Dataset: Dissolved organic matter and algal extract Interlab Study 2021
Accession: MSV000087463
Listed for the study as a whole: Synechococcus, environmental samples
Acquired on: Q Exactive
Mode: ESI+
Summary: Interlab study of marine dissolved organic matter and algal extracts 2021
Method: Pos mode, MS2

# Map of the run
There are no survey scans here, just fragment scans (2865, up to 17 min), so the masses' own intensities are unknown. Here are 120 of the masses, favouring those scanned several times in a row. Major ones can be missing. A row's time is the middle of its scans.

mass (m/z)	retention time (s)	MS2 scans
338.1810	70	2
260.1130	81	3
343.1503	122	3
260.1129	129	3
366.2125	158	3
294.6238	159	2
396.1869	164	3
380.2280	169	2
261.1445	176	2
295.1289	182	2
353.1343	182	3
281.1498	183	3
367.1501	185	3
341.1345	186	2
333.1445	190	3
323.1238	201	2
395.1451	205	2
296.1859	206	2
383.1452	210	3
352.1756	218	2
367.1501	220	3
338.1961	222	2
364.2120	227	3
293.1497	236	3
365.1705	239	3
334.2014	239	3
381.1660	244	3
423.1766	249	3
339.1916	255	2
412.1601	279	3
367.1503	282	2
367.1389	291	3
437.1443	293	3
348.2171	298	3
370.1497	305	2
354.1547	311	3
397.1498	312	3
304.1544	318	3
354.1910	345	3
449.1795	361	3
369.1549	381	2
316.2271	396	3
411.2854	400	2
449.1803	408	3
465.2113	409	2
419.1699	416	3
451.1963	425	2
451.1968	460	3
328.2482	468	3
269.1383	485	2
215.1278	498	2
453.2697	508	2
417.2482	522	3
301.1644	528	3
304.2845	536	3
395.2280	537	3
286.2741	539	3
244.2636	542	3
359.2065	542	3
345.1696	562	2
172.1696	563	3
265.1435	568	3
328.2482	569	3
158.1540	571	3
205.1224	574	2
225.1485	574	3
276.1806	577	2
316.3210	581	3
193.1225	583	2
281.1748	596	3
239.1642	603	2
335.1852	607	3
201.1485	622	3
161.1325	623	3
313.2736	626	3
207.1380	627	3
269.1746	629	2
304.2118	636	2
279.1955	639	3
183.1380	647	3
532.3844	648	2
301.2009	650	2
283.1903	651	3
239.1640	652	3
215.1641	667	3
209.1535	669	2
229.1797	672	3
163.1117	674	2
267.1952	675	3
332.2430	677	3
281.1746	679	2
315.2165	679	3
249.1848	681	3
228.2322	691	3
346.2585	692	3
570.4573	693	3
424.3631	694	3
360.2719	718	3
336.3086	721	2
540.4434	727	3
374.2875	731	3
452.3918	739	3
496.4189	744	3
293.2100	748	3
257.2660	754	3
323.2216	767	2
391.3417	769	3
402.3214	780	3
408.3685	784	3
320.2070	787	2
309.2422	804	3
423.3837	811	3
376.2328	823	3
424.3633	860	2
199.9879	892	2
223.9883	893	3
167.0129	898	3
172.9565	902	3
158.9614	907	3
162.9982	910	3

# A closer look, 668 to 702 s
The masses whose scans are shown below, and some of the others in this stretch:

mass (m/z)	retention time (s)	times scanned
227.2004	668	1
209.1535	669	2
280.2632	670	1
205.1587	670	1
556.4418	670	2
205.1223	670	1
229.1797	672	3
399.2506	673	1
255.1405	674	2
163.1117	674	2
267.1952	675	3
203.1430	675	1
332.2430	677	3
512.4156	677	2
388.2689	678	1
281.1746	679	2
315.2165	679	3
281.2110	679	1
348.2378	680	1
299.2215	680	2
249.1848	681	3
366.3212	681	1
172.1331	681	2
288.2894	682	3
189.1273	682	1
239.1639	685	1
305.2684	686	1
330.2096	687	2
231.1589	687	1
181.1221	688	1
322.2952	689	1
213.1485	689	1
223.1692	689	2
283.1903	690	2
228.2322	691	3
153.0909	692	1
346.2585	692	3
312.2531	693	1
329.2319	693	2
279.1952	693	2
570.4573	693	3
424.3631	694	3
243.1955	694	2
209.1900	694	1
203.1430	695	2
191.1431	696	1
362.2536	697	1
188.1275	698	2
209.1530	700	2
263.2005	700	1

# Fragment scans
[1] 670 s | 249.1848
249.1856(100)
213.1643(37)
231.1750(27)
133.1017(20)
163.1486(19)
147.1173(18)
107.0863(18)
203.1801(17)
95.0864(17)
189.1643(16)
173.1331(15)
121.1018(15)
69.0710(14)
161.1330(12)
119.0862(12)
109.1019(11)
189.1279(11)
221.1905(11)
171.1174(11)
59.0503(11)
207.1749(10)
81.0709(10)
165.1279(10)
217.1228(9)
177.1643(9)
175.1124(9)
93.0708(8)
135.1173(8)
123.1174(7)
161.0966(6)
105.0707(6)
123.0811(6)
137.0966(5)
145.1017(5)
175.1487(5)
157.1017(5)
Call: Composition C16H25O2+; not identified further.

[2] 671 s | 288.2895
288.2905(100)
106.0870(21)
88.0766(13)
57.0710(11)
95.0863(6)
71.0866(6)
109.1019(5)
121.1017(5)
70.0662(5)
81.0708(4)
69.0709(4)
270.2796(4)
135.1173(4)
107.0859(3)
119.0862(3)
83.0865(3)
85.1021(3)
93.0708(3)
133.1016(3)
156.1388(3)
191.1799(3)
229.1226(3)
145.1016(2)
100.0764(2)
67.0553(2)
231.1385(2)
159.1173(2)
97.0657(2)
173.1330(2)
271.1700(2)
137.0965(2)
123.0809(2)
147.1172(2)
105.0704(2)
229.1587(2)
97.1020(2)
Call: Composition C17H38NO2+; not identified further.

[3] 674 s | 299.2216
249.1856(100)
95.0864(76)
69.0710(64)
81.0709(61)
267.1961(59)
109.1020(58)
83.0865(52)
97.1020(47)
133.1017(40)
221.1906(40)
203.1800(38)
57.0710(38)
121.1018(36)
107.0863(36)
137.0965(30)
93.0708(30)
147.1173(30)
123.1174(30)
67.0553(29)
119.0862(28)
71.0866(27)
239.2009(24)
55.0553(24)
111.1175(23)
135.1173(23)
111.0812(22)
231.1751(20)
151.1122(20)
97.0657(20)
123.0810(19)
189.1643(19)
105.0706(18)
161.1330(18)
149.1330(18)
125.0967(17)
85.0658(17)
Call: Composition C17H31O4+; not identified further.

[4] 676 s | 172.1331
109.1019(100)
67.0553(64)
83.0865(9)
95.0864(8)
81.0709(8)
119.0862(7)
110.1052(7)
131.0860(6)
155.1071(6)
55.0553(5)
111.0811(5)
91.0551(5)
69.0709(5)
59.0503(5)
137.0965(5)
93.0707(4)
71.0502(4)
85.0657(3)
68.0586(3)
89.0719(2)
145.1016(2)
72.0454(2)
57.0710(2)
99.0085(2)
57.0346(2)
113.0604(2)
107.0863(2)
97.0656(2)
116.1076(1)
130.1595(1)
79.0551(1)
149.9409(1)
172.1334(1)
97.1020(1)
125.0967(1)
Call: Composition C9H18NO2+; not identified further.

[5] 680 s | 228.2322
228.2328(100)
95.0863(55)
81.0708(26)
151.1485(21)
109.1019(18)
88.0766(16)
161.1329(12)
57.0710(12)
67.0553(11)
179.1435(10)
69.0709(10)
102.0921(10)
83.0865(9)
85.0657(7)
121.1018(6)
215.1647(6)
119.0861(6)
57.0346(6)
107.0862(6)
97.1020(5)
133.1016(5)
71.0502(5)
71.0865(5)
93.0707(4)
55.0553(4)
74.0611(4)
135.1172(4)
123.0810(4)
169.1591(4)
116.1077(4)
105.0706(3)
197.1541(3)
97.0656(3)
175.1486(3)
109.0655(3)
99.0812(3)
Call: Composition C14H30NO+; not identified further.

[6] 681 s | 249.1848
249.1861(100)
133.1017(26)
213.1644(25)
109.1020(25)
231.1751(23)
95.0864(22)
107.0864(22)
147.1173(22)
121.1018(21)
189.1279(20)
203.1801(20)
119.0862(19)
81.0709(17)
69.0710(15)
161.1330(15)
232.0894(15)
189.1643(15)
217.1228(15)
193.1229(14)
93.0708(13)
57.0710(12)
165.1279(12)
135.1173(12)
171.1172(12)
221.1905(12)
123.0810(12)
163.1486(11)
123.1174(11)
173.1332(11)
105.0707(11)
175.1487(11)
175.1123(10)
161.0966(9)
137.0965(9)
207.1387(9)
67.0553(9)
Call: Composition C16H25O2+; not identified further.

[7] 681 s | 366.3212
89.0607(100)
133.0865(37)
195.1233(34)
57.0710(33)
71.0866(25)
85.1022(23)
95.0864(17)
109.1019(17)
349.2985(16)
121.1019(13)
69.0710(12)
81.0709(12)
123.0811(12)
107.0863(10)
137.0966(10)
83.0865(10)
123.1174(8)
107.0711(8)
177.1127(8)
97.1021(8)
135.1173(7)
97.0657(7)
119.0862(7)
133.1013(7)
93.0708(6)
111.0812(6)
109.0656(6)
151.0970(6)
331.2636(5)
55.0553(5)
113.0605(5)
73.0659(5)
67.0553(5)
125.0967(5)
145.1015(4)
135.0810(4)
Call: Ion C19H44NO5+, likely [M+NH4]+ of C19H40O5; structure open.
Ranked candidates for C19H40O5 [M+NH4]+: 2-[2-[2-(2-undecoxyethoxy)ethoxy]ethoxy]ethanol, CCCCCCCCCCCOCCOCCOCCOCCO: 0.50; 2-[2-[2-[2-(9-methyldecoxy)ethoxy]ethoxy]ethoxy]ethanol, CC(C)CCCCCCCCOCCOCCOCCOCCO: 0.04; other: 0.46

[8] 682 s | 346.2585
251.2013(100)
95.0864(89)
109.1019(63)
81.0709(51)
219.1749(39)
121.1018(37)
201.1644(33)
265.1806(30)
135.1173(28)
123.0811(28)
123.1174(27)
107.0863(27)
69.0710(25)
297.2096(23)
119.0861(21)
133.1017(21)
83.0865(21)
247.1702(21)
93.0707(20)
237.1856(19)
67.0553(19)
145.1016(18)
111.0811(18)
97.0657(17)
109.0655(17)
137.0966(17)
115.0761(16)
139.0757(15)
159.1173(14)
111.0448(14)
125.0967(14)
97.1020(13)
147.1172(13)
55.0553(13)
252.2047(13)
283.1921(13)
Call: Ion C18H36NO5+, likely [M+NH4]+ of C18H32O5; structure open.

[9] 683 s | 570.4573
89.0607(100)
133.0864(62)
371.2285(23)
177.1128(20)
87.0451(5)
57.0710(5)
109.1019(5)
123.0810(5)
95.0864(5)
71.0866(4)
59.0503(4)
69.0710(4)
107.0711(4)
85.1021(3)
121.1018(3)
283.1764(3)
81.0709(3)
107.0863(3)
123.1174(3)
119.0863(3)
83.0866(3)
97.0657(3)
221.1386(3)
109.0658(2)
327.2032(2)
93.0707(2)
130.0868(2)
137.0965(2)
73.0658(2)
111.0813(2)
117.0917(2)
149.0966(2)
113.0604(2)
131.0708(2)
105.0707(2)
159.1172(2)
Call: Ion C29H64NO9+, likely [M+NH4]+ of C29H60O9; structure open.
Ranked candidates for C29H60O9 [M+NH4]+: CCCCCCCCCCCC(C)OCCOCCOCCOCCOCCOCCOCCOCCO: 0.26; CCCCCCCCCCCCCOCCOCCOCCOCCOCCOCCOCCOCCO: 0.14; CCCCCCCCCCC(CC)OCCOCCOCCOCCOCCOCCOCCOCCO (in silico): 0.04; CCCCCCC(CCCCCC)OCCOCCOCCOCCOCCOCCOCCOCCO (in silico): 0.03; other: 0.53

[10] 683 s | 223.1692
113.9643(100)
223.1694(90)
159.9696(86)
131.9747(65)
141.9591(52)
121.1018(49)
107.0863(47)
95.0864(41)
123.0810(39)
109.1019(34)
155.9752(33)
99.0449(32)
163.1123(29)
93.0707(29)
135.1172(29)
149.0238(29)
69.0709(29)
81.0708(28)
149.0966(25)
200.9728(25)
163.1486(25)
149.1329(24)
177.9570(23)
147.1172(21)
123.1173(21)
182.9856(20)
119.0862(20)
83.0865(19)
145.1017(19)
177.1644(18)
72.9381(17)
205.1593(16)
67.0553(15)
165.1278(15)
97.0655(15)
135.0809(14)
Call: Ion formula probably C14H23O2+.

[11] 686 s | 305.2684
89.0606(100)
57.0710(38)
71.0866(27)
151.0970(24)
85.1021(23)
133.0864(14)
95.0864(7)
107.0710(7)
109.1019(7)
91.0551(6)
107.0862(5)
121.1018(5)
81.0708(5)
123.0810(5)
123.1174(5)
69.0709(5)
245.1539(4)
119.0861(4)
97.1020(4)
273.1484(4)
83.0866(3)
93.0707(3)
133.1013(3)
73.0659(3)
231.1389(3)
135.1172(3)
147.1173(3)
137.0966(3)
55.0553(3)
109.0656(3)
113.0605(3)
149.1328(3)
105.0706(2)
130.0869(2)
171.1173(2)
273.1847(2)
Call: [M+H]+ of C17H36O4; a weak lead is 2-[2-(2-undecoxyethoxy)ethoxy]ethanol, CCCCCCCCCCCOCCOCCOCCO or something close to it.

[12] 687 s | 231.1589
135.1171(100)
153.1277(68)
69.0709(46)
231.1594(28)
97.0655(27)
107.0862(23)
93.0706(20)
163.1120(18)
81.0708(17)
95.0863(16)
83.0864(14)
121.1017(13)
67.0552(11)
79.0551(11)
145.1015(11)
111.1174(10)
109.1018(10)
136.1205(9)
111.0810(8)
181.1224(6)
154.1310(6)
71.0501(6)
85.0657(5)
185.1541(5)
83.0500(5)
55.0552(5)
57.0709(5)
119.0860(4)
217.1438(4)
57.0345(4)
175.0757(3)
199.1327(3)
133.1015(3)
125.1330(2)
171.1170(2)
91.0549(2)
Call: [M+H]+ of C12H22O4; a weak lead is 11-methoxy-11-oxoundecanoic acid, COC(=O)CCCCCCCCCC(=O)O or something close to it.
Ranked candidates for C12H22O4 [M+H]+: 11-methoxy-11-oxoundecanoic acid, COC(=O)CCCCCCCCCC(=O)O: 0.11; Dodecanedioic acid, O=C(O)CCCCCCCCCCC(=O)O: 0.11; other: 0.78

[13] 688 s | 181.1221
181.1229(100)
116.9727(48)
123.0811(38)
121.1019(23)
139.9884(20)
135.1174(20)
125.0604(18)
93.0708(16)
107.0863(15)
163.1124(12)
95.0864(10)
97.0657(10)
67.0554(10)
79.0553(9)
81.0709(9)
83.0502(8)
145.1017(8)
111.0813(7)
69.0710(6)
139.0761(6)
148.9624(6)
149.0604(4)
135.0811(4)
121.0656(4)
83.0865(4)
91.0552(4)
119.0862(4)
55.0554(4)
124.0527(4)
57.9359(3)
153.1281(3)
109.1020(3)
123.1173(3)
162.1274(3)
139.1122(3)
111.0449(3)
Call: Ion C11H17O2+, likely [M+H]+ of C11H16O2; structure open.

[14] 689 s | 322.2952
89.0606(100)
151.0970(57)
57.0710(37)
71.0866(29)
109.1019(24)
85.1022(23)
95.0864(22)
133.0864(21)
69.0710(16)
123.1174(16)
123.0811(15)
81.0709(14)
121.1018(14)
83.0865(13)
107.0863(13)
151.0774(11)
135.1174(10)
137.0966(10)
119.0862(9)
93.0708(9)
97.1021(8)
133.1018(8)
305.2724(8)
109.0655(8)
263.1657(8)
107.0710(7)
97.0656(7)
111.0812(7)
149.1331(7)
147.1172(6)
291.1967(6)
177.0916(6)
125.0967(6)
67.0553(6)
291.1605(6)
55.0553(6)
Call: Elutes with scan 11, and together they fit one molecule, C17H36O4, as [M+H]+ there and [M+NH4]+ here. That would make the ion C17H40NO4+.
Ranked candidates for C17H36O4 [M+NH4]+: 2-[2-(2-undecoxyethoxy)ethoxy]ethanol, CCCCCCCCCCCOCCOCCOCCO: 0.44; 2-[2-[2-(8-methyldecoxy)ethoxy]ethoxy]ethanol, CCC(C)CCCCCCCOCCOCCOCCO: 0.04; other: 0.52

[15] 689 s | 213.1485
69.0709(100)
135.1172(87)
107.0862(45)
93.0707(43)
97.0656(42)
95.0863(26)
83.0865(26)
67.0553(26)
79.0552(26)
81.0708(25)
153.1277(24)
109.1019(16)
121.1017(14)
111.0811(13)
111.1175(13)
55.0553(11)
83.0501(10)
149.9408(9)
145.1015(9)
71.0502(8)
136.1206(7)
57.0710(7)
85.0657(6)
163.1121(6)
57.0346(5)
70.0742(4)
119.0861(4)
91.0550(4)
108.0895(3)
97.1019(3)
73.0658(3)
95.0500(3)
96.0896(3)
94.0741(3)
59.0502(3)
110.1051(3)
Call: Appears at about the same time as scan 12, and together they fit one molecule, C12H22O4, as [M+H]+ there and [M+H-H2O]+ here. That would make the ion C12H21O3+.

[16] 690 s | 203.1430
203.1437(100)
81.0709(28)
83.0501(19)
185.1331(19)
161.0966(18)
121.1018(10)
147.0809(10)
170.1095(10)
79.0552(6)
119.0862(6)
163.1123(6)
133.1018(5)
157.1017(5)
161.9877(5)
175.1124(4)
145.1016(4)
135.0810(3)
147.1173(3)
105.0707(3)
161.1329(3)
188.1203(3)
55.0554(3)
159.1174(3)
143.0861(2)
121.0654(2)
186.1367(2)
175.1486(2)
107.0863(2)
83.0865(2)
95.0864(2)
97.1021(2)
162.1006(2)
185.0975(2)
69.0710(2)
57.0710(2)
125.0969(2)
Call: Composition C14H19O+; not identified further.

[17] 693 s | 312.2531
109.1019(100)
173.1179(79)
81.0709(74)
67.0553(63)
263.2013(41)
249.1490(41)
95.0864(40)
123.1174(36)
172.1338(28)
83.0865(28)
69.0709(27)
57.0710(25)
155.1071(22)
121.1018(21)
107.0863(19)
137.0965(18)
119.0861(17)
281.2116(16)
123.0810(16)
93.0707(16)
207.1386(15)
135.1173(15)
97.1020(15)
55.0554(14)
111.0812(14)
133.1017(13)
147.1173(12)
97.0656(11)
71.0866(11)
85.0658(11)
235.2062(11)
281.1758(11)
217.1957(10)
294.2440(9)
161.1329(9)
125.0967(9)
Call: Composition C18H34NO3+; not identified further.

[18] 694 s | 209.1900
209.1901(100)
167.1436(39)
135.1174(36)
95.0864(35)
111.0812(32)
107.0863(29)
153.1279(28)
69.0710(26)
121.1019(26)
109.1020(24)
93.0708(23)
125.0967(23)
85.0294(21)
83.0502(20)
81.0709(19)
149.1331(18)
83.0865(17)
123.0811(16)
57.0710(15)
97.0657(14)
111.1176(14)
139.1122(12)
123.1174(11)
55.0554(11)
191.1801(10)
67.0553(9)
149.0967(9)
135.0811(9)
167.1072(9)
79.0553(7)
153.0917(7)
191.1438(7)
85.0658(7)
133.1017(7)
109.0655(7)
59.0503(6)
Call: Composition C14H25O+; not identified further.

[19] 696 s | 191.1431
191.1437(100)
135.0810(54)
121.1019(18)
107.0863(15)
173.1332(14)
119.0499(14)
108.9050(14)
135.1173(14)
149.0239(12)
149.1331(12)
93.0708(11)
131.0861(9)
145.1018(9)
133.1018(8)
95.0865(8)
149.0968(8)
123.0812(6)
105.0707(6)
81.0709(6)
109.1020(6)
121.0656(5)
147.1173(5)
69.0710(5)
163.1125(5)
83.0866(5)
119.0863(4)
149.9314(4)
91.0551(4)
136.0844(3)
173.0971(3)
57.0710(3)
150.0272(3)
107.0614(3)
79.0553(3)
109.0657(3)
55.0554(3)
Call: Composition C13H19O+; not identified further.

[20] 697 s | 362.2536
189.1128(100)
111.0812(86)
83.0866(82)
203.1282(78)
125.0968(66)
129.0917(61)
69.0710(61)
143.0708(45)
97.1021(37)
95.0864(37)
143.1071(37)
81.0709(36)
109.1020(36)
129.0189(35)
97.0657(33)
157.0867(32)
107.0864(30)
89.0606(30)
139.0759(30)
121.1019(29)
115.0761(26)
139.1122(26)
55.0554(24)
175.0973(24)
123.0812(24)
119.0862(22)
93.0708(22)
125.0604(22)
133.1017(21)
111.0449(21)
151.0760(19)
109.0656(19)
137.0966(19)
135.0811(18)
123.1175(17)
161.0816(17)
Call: Ion C18H36NO6+, likely [M+NH4]+ of C18H32O6; structure open.

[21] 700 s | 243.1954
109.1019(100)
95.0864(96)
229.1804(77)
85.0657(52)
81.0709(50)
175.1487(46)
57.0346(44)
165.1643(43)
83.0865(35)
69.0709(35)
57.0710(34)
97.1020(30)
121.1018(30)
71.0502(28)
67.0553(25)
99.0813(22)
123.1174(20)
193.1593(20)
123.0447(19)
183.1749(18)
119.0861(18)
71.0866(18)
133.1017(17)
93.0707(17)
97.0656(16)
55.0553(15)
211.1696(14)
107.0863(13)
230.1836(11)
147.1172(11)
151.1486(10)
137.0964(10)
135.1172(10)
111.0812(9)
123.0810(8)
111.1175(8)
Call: Ion C14H27O3+, likely [M+H]+ of C14H26O3; structure open.
Ranked candidates for C14H26O3 [M+H]+: methyl 11-oxotridecanoate, CCC(=O)CCCCCCCCCC(=O)OC: 0.14; other: 0.86

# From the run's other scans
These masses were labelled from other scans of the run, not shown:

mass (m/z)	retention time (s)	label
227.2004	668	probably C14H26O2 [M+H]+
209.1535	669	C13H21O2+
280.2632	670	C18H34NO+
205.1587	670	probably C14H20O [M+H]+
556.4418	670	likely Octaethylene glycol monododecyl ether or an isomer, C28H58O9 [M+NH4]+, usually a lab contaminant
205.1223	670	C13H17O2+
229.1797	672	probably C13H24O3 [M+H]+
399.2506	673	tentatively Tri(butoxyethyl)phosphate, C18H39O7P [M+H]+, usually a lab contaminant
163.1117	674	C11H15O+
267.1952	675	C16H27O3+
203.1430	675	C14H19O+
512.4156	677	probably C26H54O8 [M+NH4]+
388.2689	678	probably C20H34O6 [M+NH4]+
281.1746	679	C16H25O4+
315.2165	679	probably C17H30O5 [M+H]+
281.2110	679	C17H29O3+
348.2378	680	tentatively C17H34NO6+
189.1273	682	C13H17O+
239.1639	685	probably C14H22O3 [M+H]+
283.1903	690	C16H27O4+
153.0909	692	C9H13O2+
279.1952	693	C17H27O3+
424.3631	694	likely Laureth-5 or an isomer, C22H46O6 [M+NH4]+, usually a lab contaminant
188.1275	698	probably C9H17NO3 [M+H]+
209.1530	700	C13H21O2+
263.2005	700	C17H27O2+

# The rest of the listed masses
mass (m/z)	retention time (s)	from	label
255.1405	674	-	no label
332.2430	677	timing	probably [M+NH4]+ of the molecule that gives 315.2165 (C17H30O5)
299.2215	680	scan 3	C17H31O4+
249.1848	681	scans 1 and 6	C16H25O2+
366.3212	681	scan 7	probably C19H40O5 [M+NH4]+
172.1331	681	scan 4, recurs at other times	C9H18NO2+ (perhaps background, or a peak's tail)
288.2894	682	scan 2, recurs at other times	C17H38NO2+ (perhaps background, or a peak's tail)
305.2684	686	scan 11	tentatively 2-[2-(2-undecoxyethoxy)ethoxy]ethanol or an isomer, C17H36O4 [M+H]+, usually a lab contaminant
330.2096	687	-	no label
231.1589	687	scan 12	tentatively 11-methoxy-11-oxoundecanoic acid or an isomer, C12H22O4 [M+H]+
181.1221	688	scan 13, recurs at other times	probably C11H16O2 [M+H]+ (perhaps background, or a peak's tail)
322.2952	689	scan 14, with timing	probably [M+NH4]+ of the molecule that gives 305.2684 (tentatively 2-[2-(2-undecoxyethoxy)ethoxy]ethanol or an isomer), usually a lab contaminant
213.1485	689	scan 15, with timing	probably [M+H-H2O]+ of the molecule that gives 231.1589 (tentatively 11-methoxy-11-oxoundecanoic acid or an isomer)
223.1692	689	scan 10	tentatively C14H23O2+
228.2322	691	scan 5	C14H30NO+
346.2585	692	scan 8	probably C18H32O5 [M+NH4]+
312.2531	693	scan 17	C18H34NO3+
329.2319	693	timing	probably [M+H]+ of the molecule that gives 346.2585 (C18H32O5)
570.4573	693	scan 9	probably C29H60O9 [M+NH4]+
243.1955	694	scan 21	probably C14H26O3 [M+H]+
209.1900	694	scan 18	C14H25O+
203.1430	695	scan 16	C14H19O+
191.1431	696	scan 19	C13H19O+
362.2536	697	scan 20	probably C18H32O6 [M+NH4]+

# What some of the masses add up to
- At 679 s, 2 masses probably come from one molecule, C17H30O5: 315.2165 [M+H]+ and 332.2430 [M+NH4]+.
- At 686 s, 2 masses probably come from one molecule, tentatively 2-[2-(2-undecoxyethoxy)ethoxy]ethanol or an isomer (C17H36O4), usually a lab contaminant: 305.2684 [M+H]+ and 322.2952 [M+NH4]+.
- At 687 s, 2 masses probably come from one molecule, tentatively 11-methoxy-11-oxoundecanoic acid or an isomer (C12H22O4): 231.1589 [M+H]+ and 213.1485 [M+H-H2O]+.
- At 692 s, 2 masses probably come from one molecule, C18H32O5: 346.2585 [M+NH4]+ and 329.2319 [M+H]+.